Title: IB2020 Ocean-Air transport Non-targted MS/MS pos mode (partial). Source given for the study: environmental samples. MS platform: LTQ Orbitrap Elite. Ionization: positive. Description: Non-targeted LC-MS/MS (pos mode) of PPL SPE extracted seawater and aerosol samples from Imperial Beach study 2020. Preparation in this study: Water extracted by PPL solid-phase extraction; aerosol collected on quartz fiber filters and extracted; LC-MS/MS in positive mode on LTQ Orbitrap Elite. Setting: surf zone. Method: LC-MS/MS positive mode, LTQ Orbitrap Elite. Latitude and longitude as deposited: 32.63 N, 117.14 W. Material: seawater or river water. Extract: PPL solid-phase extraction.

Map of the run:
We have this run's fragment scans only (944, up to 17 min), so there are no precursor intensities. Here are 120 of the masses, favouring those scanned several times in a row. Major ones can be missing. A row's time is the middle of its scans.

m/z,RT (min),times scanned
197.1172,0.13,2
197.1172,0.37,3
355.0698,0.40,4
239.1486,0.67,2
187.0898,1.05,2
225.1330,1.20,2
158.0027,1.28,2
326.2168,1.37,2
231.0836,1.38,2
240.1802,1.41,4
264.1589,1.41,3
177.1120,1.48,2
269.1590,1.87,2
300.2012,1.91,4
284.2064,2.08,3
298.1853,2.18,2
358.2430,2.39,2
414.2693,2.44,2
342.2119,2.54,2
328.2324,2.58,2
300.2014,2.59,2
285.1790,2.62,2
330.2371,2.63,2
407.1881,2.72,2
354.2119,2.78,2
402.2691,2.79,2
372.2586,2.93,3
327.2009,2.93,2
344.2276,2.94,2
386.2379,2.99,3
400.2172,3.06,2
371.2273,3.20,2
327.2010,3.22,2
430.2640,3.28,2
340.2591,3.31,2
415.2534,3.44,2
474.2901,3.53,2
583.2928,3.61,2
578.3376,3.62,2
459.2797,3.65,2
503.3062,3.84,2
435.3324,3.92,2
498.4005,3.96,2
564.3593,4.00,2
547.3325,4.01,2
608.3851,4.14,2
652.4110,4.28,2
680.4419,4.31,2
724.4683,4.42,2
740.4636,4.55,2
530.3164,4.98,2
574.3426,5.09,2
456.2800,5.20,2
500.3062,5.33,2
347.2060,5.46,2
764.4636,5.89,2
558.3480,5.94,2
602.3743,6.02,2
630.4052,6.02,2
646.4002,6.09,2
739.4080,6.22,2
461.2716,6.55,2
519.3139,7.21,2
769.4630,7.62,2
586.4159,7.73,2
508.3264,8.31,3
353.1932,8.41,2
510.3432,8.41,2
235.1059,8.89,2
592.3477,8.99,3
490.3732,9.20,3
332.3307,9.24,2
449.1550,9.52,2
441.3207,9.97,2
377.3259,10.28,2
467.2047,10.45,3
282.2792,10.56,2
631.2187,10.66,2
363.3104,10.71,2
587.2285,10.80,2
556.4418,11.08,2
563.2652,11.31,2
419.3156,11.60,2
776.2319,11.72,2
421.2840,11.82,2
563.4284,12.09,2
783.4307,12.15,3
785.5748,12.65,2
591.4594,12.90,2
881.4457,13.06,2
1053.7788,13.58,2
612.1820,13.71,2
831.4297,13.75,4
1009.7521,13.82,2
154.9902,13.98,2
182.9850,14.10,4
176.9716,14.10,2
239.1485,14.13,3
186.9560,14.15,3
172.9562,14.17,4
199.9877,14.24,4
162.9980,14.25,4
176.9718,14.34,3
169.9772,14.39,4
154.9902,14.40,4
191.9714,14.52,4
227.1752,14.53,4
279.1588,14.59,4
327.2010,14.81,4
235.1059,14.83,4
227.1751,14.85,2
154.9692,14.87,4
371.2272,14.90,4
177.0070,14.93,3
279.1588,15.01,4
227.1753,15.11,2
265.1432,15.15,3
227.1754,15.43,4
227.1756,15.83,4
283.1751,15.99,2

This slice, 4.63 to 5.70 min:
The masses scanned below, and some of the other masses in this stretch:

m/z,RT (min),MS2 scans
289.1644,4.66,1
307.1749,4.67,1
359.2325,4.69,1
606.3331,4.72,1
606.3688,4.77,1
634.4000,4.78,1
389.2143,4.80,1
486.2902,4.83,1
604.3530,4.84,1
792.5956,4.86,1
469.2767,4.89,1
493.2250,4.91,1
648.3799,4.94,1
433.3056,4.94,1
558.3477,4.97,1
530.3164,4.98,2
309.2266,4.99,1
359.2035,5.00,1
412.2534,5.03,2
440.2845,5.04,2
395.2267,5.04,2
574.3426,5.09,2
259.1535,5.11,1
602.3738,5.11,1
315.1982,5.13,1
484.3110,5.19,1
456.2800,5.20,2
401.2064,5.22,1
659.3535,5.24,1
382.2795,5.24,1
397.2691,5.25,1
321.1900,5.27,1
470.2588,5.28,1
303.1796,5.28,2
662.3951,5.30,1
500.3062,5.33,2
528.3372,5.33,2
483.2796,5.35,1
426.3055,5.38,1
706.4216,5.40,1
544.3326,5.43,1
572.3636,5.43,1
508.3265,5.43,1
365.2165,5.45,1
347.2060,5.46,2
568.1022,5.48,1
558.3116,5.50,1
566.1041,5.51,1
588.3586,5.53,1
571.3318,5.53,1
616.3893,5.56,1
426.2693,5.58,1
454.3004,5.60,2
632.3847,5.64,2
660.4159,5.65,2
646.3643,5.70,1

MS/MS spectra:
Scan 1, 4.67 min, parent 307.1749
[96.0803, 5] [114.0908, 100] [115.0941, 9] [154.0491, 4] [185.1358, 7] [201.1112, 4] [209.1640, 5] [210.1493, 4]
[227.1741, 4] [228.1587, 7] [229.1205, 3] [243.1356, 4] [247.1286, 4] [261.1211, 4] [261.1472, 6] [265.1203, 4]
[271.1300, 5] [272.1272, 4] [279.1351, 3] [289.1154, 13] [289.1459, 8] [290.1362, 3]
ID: Ion formula probably C14H27O7+. This ion alone may not settle the call.

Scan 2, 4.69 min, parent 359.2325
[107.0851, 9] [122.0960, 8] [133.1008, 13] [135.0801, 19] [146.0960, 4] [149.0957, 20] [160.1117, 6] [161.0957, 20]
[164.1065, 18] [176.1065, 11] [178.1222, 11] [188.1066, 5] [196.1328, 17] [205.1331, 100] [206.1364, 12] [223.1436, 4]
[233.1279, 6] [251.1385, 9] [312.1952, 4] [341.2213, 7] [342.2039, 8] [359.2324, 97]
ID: The ion is C21H31N2O3+.
Peak assignments:
- 359.2324: C21H31N2O3+ (precursor)
- 342.2039: C21H28NO3+ (NH3 lost)
- 341.2213: C21H29N2O2+ (H2O lost)
- 312.1952: C20H26NO2+ (CH5NO lost)
- 251.1385: C13H19N2O3+ (C8H12 lost)
- 233.1279: C13H17N2O2+ (C8H14O lost)
- 223.1436: C12H19N2O2+ (C9H12O lost)
- 205.1331: C12H17N2O+ (C9H14O2 lost)
- 196.1328: C11H18NO2+ (C10H13NO lost)
- 188.1066: C12H14NO+ (C9H17NO2 lost)
- 178.1222: C11H16NO+ (C10H15NO2 lost)
- 176.1065: C11H14NO+ (C10H17NO2 lost)
- 164.1065: C10H14NO+ (C11H17NO2 lost)
- 161.0957: C11H13O+ (C10H18N2O2 lost)
- 160.1117: C11H14N+ (C10H17NO3 lost)
- 149.0957: C10H13O+
- 146.0960: C10H12N+
- 135.0801: C9H11O+
- 133.1008: C10H13+
- 122.0960: C8H12N+
- 107.0851: C8H11+

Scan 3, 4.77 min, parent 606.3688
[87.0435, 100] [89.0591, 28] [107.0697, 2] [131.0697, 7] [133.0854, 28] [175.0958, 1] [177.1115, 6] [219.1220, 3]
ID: Likely formula C26H52O14 ([M+NH4]+, ion C26H56NO14+). Class: Carboxylic acids and derivatives.
Peak assignments:
- 177.1115: C8H17O4+
- 133.0854: C6H13O3+
- 131.0697: C6H11O3+
- 89.0591: C4H9O2+
- 87.0435: C4H7O2+
Ranked candidates for C26H52O14 [M+NH4]+:
- CC(=O)OCCOCCOCCOCCOCCOCCOCCOCCOCCOCCOCCOCCO (in silico) (23%)
- not listed (77%)

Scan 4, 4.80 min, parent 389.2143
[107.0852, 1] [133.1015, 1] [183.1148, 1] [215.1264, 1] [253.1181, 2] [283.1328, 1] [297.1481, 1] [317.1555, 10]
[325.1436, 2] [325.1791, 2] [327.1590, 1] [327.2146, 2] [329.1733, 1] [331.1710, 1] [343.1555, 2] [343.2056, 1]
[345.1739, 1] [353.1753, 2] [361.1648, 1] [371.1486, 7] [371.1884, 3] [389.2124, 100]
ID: Fragments with one fitting formula: 107.0852 C8H11+. Formula: undetermined. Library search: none.

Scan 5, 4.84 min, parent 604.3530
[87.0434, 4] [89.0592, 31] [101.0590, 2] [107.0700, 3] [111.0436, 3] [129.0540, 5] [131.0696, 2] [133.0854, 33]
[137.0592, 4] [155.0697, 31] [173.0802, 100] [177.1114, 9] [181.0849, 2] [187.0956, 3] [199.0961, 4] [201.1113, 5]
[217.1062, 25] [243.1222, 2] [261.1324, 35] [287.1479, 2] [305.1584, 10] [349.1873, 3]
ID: Tentatively O=C(O)CCCCC(=O)OCCOCCOCCOCCOCCOCCOCCOCCOCCOCCO or a related isomer (C26H50O14, [M+NH4]+).
Peak assignments:
- 305.1584: C14H25O7+
- 261.1324: C12H21O6+
- 217.1062: C10H17O5+
- 201.1113: C10H17O4+
- 177.1114: C8H17O4+
- 173.0802: C8H13O4+
- 155.0697: C8H11O3+
- 133.0854: C6H13O3+
- 129.0540: C6H9O3+
- 89.0592: C4H9O2+
Ranked candidates for C26H50O14 [M+NH4]+:
- O=C(O)CCCCC(=O)OCCOCCOCCOCCOCCOCCOCCOCCOCCOCCO (43%)
- not listed (57%)

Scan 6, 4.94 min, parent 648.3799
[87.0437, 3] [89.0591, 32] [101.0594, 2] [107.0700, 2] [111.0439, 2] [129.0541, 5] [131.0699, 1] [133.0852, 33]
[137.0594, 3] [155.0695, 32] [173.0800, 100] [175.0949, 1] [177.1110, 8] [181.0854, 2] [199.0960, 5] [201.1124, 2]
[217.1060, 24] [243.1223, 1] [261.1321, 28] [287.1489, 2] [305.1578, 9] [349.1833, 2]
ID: Likely formula C28H54O15 ([M+NH4]+, ion C28H58NO15+).
Peak assignments:
- 305.1578: C14H25O7+
- 261.1321: C12H21O6+
- 217.1060: C10H17O5+
- 199.0960: C10H15O4+
- 177.1110: C8H17O4+
- 173.0800: C8H13O4+
- 155.0695: C8H11O3+
- 133.0852: C6H13O3+
- 129.0541: C6H9O3+
- 89.0591: C4H9O2+
Ranked candidates for C28H54O15 [M+NH4]+:
- O=C(O)CCCCC(=O)OCCOCCOCCOCCOCCOCCOCCOCCOCCOCCOCCO (43%)
- not listed (57%)

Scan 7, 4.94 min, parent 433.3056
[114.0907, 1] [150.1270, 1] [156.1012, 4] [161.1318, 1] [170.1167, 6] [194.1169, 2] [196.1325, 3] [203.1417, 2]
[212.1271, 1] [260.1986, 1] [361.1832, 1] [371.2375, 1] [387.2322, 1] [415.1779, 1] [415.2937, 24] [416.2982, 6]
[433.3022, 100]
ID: The ion is C25H41N2O4+.
Peak assignments:
- 433.3022: C25H41N2O4+ (precursor)
- 415.2937: C25H39N2O3+ (H2O lost)
- 212.1271: C11H18NO3+
- 203.1417: C14H19O+
- 196.1325: C11H18NO2+
- 194.1169: C11H16NO2+
- 170.1167: C9H16NO2+
- 161.1318: C12H17+
- 156.1012: C8H14NO2+

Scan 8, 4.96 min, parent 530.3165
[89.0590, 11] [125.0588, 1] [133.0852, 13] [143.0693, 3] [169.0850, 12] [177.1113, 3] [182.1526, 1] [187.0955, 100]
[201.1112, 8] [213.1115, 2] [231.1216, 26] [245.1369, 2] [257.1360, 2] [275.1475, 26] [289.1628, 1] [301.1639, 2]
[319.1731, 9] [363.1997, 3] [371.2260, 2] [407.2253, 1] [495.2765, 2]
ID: Likely formula C23H44O12 ([M+NH4]+, ion C23H48NO12+).
Peak assignments:
- 275.1475: C13H23O6+
- 231.1216: C11H19O5+
- 201.1112: C10H17O4+
- 187.0955: C9H15O4+
- 169.0850: C9H13O3+
- 133.0852: C6H13O3+
- 89.0590: C4H9O2+
Ranked candidates for C23H44O12 [M+NH4]+:
- O=C(O)CCCCCC(=O)OCCOCCOCCOCCOCCOCCOCCOCCO (in silico) (16%)
- not listed (84%)

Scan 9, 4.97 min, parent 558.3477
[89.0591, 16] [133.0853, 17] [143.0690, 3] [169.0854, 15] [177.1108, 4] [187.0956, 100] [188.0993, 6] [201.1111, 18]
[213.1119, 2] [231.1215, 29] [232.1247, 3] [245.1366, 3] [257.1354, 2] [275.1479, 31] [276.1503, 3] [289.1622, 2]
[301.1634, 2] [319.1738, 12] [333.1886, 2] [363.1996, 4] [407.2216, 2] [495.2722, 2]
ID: Likely formula C25H48O12 ([M+NH4]+, ion C25H52NO12+).
Peak assignments:
- 275.1479: C13H23O6+
- 231.1215: C11H19O5+
- 201.1111: C10H17O4+
- 187.0956: C9H15O4+
- 177.1108: C8H17O4+
- 169.0854: C9H13O3+
- 133.0853: C6H13O3+
- 89.0591: C4H9O2+

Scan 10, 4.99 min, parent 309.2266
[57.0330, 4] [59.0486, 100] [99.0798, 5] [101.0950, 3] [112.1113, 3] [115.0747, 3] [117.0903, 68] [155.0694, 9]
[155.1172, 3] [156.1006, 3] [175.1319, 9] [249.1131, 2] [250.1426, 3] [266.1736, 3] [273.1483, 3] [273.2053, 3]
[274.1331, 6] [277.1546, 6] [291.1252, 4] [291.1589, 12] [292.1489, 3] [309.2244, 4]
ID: Likely formula C15H32O6 ([M+H]+, ion C15H33O6+). Class: Organooxygen compounds.
Peak assignments:
- 309.2244: C15H33O6+ (precursor)
- 175.1319: C9H19O3+ (C6H14O3 lost)
- 155.0694: C8H11O3+
- 117.0903: C6H13O2+ (C9H20O4 lost)
- 99.0798: C6H11O+
- 59.0486: C3H7O+
- 57.0330: C3H5O+

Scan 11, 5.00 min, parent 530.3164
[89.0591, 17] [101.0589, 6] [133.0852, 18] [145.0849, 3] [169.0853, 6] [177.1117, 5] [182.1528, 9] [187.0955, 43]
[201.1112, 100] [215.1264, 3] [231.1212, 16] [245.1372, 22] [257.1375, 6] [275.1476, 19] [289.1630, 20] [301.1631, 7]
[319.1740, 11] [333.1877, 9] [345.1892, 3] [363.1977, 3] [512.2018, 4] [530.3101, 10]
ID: Likely formula C23H44O12 ([M+NH4]+, ion C23H48NO12+).
Peak assignments:
- 530.3101: C23H48NO12+ (precursor)
- 289.1630: C14H25O6+
- 275.1476: C13H23O6+
- 257.1375: C13H21O5+
- 245.1372: C12H21O5+
- 231.1212: C11H19O5+
- 201.1112: C10H17O4+
- 187.0955: C9H15O4+
- 182.1528: C11H20NO+
- 177.1117: C8H17O4+
- 169.0853: C9H13O3+
- 133.0852: C6H13O3+
- 101.0589: C5H9O2+
- 89.0591: C4H9O2+

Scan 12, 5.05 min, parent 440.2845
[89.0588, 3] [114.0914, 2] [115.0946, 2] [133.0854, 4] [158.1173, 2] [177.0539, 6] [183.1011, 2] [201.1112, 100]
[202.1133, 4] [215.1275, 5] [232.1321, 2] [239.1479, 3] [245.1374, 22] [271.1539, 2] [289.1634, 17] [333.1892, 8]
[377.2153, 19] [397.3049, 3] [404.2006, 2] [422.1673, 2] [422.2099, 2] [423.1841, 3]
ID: Likely formula C20H38O9 ([M+NH4]+, ion C20H42NO9+).
Peak assignments:
- 377.2153: C18H33O8+
- 215.1275: C11H19O4+
- 201.1112: C10H17O4+
- 177.0539: C10H9O3+
- 133.0854: C6H13O3+
Ranked candidates for C20H38O9 [M+NH4]+:
- CCOCCOCCOCCOCCOCCOC(=O)CCCCCCC(=O)O (in silico) (12%)
- CCOCCOCCOC(=O)CCCCCCC(=O)OCCOCCOCCO (in silico) (5%)
- not listed (83%)

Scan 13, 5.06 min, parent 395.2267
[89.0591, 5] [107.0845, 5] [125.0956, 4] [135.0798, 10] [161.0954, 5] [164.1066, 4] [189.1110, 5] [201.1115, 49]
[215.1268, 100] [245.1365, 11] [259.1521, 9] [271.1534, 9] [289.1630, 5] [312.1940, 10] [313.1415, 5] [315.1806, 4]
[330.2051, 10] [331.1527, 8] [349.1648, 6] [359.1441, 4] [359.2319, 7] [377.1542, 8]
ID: Ion formula probably C18H35O9+. This ion alone may not settle the call.
Peak assignments:
- 289.1630: C14H25O6+ (C4H10O3 lost)
- 259.1521: C13H23O5+ (C5H12O4 lost)
- 245.1365: C12H21O5+ (C6H14O4 lost)
- 215.1268: C11H19O4+ (C7H16O5 lost)
- 201.1115: C10H17O4+ (C8H18O5 lost)
- 189.1110: C9H17O4+
- 161.0954: C11H13O+
- 135.0798: C9H11O+
- 107.0845: C8H11+
- 89.0591: C4H9O2+

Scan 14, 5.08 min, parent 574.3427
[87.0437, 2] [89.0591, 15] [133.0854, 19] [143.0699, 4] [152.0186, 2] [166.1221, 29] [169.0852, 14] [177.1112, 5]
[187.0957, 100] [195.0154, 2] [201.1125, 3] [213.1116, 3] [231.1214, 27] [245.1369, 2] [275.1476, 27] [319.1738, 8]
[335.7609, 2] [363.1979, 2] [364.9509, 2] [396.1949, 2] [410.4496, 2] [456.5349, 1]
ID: The ion is C25H52NO13+.
Peak assignments:
- 275.1476: C13H23O6+
- 231.1214: C11H19O5+
- 187.0957: C9H15O4+
- 177.1112: C8H17O4+
- 169.0852: C9H13O3+
- 166.1221: C10H16NO+
- 143.0699: C7H11O3+
- 133.0854: C6H13O3+
- 89.0591: C4H9O2+

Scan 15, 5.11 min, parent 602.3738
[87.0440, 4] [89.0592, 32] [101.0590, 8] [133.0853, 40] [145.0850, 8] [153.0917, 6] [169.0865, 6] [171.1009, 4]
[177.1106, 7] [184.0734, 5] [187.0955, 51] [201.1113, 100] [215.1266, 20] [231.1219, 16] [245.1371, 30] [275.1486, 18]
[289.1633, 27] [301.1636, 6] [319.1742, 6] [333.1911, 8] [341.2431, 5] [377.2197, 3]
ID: Likely formula C27H52O13 ([M+NH4]+, ion C27H56NO13+).
Peak assignments:
- 319.1742: C15H27O7+
- 301.1636: C15H25O6+
- 289.1633: C14H25O6+
- 275.1486: C13H23O6+
- 245.1371: C12H21O5+
- 231.1219: C11H19O5+
- 215.1266: C11H19O4+
- 201.1113: C10H17O4+
- 187.0955: C9H15O4+
- 177.1106: C8H17O4+
- 145.0850: C7H13O3+
- 133.0853: C6H13O3+
- 101.0590: C5H9O2+
- 89.0592: C4H9O2+
- 87.0440: C4H7O2+
Ranked candidates for C27H52O13 [M+NH4]+:
- C#CCOCCOCCOCCOCCOCCOCCOCCOCCOCCOCCOCCOCCO (35%)
- not listed (65%)

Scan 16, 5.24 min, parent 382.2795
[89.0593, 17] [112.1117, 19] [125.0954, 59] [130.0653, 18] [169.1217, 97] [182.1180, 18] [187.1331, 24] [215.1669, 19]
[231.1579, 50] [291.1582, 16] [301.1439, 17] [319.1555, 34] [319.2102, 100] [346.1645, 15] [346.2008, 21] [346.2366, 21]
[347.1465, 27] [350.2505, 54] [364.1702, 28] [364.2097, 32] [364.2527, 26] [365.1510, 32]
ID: Ion formula probably C18H40NO7+. This spectrum alone may not be enough to confirm it.

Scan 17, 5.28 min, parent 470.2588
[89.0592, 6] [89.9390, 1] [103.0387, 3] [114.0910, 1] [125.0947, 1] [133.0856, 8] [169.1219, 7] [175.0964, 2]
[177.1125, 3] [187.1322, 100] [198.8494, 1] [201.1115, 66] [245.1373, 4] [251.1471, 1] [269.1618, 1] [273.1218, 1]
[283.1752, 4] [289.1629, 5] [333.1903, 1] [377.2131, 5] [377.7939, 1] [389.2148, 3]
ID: Fragments with one fitting formula: 169.1219 C10H17O2+, 133.0856 C6H13O3+, 89.0592 C4H9O2+. Formula: undetermined. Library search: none.

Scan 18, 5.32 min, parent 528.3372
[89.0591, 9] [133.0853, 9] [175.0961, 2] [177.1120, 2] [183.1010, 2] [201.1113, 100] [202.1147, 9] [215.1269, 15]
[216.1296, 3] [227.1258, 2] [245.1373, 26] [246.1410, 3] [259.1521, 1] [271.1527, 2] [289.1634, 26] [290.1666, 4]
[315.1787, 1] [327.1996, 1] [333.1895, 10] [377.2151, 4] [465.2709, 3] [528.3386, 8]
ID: Likely formula C24H46O11 ([M+NH4]+, ion C24H50NO11+).
Peak assignments:
- 528.3386: C24H50NO11+ (precursor)
- 289.1634: C14H25O6+
- 245.1373: C12H21O5+
- 215.1269: C11H19O4+
- 201.1113: C10H17O4+
- 133.0853: C6H13O3+
- 89.0591: C4H9O2+

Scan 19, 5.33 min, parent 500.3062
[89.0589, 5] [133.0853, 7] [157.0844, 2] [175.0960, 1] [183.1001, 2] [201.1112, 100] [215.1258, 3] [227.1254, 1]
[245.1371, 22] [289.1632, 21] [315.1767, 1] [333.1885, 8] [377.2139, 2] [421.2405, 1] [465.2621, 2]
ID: Likely formula C22H42O11 ([M+NH4]+, ion C22H46NO11+).
Peak assignments:
- 245.1371: C12H21O5+
- 201.1112: C10H17O4+
- 133.0853: C6H13O3+
- 89.0589: C4H9O2+

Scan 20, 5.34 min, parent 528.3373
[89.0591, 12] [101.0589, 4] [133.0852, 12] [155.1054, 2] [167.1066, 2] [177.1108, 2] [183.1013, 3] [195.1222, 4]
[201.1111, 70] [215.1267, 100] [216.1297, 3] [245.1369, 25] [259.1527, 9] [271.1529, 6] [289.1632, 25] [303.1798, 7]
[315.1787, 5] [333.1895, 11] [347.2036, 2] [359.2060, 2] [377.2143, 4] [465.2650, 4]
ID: Likely formula C24H46O11 ([M+NH4]+, ion C24H50NO11+).
Peak assignments:
- 289.1632: C14H25O6+
- 271.1529: C14H23O5+
- 259.1527: C13H23O5+
- 245.1369: C12H21O5+
- 215.1267: C11H19O4+
- 201.1111: C10H17O4+
- 133.0852: C6H13O3+
- 89.0591: C4H9O2+

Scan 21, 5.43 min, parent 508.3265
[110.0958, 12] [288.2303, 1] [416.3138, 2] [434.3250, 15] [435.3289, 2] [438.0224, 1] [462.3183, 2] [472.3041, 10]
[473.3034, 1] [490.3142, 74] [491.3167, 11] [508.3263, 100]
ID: The ion is C28H46NO7+.
Peak assignments:
- 508.3263: C28H46NO7+ (precursor)
- 490.3142: C28H44NO6+ (H2O lost)
- 472.3041: C28H42NO5+ (2 H2O lost)
- 434.3250: C26H44NO4+ (C2H2O3 lost)
- 110.0958: C7H12N+

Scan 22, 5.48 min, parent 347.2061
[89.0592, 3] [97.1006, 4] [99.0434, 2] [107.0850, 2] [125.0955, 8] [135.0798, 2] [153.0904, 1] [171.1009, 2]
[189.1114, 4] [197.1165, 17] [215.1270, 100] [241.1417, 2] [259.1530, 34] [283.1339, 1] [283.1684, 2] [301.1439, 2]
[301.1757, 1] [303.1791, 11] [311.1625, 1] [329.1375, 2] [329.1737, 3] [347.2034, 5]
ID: Likely formula C17H30O7 ([M+H]+, ion C17H31O7+).
Peak assignments:
- 347.2034: C17H31O7+ (precursor)
- 303.1791: C15H27O6+ (C2H4O lost)
- 259.1530: C13H23O5+ (C4H8O2 lost)
- 215.1270: C11H19O4+ (C6H12O3 lost)
- 197.1165: C11H17O3+ (C6H14O4 lost)
- 189.1114: C9H17O4+ (C8H14O3 lost)
- 125.0955: C8H13O+
- 97.1006: C7H13+
Ranked candidates:
- 1,4,7,10,13-pentaoxacyclodocosane-14,22-dione, O=C1CCCCCCCC(=O)OCCOCCOCCOCCO1 as [M+H]+ (48%)
- bis[2-(2-hydroxyethoxy)ethyl] nonanedioate, O=C(CCCCCCCC(=O)OCCOCCO)OCCOCCO as [M+H-H2O]+ (10%)
- not listed (42%)

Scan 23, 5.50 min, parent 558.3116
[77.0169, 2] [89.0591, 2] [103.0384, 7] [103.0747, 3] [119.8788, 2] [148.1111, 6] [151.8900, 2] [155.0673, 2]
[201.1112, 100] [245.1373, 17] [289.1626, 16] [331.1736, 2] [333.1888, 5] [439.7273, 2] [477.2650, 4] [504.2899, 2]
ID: Likely formula C24H44O13 ([M+NH4]+, ion C24H48NO13+). Class: Carboxylic acids and derivatives.
Peak assignments:
- 333.1888: C16H29O7+
- 289.1626: C14H25O6+
- 245.1373: C12H21O5+
- 201.1112: C10H17O4+
- 103.0384: C4H7O3+
Ranked candidates for C24H44O13 [M+NH4]+:
- O=C(O)CCCCCCC(=O)OCCOCCOCCOCCOCCOCCOCCOCC(=O)O (in silico) (14%)
- not listed (86%)

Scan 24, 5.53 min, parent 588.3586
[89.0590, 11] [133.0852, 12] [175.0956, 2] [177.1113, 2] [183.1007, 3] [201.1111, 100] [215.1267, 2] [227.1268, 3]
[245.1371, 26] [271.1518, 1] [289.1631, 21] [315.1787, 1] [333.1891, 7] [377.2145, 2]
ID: Likely formula C26H50O13 ([M+NH4]+, ion C26H54NO13+). Class: Fatty Acyls.
Peak assignments:
- 289.1631: C14H25O6+
- 245.1371: C12H21O5+
- 201.1111: C10H17O4+
- 133.0852: C6H13O3+
- 89.0590: C4H9O2+
Ranked candidates for C26H50O13 [M+NH4]+:
- O=C(CCCCCCC(=O)OCCOCCOCCOCCOCCO)OCCOCCOCCOCCO (in silico) (19%)
- not listed (81%)

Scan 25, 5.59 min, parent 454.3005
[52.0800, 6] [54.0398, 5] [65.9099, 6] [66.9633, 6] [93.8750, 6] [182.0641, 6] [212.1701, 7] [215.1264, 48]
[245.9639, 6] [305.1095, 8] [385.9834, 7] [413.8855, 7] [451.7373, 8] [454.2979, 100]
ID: Ion formula probably C21H44NO9+. This scan alone may not settle the call.

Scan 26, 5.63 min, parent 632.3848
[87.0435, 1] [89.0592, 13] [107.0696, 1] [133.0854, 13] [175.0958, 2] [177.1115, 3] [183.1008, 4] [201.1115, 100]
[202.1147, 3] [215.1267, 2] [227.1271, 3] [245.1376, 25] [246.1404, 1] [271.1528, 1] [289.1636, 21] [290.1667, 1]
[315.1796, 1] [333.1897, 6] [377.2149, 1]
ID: Likely formula C28H54O14 ([M+NH4]+, ion C28H58NO14+).
Peak assignments:
- 333.1897: C16H29O7+
- 289.1636: C14H25O6+
- 245.1376: C12H21O5+
- 201.1115: C10H17O4+
- 133.0854: C6H13O3+
- 89.0592: C4H9O2+
Ranked candidates for C28H54O14 [M+NH4]+:
- O=C(CCCCCCC(=O)OCCOCCOCCOCCOCCO)OCCOCCOCCOCCOCCO (in silico) (13%)
- O=C(O)CCCCCCC(=O)OCCOCCOCCOCCOCCOCCOCCOCCOCCOCCO (in silico) (6%)
- not listed (81%)

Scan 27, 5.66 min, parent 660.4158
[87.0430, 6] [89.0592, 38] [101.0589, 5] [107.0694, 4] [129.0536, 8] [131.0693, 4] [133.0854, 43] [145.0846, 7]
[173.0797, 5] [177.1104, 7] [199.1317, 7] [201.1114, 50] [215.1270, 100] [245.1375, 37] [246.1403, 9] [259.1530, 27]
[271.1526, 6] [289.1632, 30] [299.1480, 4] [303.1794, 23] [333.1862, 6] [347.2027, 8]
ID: Likely formula C30H58O14 ([M+NH4]+, ion C30H62NO14+). This scan alone may not settle the call.
Peak assignments:
- 303.1794: C15H27O6+
- 299.1480: C15H23O6+
- 289.1632: C14H25O6+
- 271.1526: C14H23O5+
- 259.1530: C13H23O5+
- 245.1375: C12H21O5+
- 215.1270: C11H19O4+
- 201.1114: C10H17O4+
- 199.1317: C11H19O3+
- 177.1104: C8H17O4+
- 173.0797: C8H13O4+
- 145.0846: C7H13O3+
- 133.0854: C6H13O3+
- 131.0693: C6H11O3+
- 129.0536: C6H9O3+
- 101.0589: C5H9O2+
- 89.0592: C4H9O2+
- 87.0430: C4H7O2+

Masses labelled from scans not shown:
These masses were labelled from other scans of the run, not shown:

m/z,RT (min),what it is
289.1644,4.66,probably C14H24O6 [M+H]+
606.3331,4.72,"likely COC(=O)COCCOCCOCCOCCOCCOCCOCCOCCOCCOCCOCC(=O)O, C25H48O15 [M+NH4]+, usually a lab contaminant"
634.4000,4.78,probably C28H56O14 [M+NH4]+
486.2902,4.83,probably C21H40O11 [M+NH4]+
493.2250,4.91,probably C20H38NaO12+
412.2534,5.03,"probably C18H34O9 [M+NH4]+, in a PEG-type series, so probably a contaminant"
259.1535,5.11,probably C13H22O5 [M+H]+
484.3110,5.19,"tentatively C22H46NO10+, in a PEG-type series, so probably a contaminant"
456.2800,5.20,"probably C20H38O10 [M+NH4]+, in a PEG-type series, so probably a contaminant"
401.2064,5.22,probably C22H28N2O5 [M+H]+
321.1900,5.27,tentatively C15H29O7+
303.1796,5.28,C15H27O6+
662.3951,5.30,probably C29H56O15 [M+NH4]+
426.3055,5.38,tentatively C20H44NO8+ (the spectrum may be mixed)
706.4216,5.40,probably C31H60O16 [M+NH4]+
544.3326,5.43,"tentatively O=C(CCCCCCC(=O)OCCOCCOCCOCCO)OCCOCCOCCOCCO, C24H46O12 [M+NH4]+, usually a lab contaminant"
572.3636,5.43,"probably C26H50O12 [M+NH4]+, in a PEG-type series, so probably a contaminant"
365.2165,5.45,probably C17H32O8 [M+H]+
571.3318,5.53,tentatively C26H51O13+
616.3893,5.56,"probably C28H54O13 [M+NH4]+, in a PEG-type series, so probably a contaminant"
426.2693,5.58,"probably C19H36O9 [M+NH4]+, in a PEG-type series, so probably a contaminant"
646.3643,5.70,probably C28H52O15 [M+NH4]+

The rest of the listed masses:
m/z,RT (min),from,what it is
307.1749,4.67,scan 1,tentatively C14H27O7+
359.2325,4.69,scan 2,C21H31N2O3+
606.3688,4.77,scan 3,probably C26H52O14 [M+NH4]+
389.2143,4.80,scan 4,unassigned
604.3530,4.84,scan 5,"tentatively O=C(O)CCCCC(=O)OCCOCCOCCOCCOCCOCCOCCOCCOCCOCCO or an isomer, C26H50O14 [M+NH4]+, usually a lab contaminant"
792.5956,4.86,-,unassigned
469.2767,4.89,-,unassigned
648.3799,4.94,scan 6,probably C28H54O15 [M+NH4]+
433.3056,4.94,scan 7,C25H41N2O4+
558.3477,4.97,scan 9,probably C25H48O12 [M+NH4]+
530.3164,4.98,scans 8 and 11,probably C23H44O12 [M+NH4]+
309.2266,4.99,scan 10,probably C15H32O6 [M+H]+
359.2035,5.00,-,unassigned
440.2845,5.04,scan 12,"probably C20H38O9 [M+NH4]+, in a PEG-type series, so probably a contaminant"
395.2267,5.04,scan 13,tentatively C18H35O9+
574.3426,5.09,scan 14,C25H52NO13+
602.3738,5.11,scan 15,probably C27H52O13 [M+NH4]+
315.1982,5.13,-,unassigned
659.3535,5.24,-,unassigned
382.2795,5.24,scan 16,tentatively C18H40NO7+
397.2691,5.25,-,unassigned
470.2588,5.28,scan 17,unassigned
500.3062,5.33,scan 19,"probably C22H42O11 [M+NH4]+, in a PEG-type series, so probably a contaminant"
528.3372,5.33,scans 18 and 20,"probably C24H46O11 [M+NH4]+, in a PEG-type series, so probably a contaminant"
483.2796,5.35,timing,"probably [M+H]+ of the molecule that gives 500.3062 (C22H42O11), in a PEG-type series, so probably a contaminant"
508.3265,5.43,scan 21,C28H46NO7+
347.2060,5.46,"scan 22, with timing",probably [M+H-H2O]+ of the molecule that gives 365.2165 (C17H32O8)
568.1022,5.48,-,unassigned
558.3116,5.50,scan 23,probably C24H44O13 [M+NH4]+
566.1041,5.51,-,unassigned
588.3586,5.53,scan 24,"probably C26H50O13 [M+NH4]+, in a PEG-type series, so probably a contaminant"
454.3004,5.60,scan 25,"tentatively C21H44NO9+, in a PEG-type series, so probably a contaminant"
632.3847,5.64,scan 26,"probably C28H54O14 [M+NH4]+, in a PEG-type series, so probably a contaminant"
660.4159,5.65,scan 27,"probably C30H58O14 [M+NH4]+, in a PEG-type series, so probably a contaminant"

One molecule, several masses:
- At 5.33 min, 2 masses probably come from one molecule, C22H42O11, in a PEG-type series, so probably a contaminant: 500.3062 [M+NH4]+ and 483.2796 [M+H]+.
- At 5.45 min, 2 masses probably come from one molecule, C17H32O8: 365.2165 [M+H]+ and 347.2060 [M+H-H2O]+.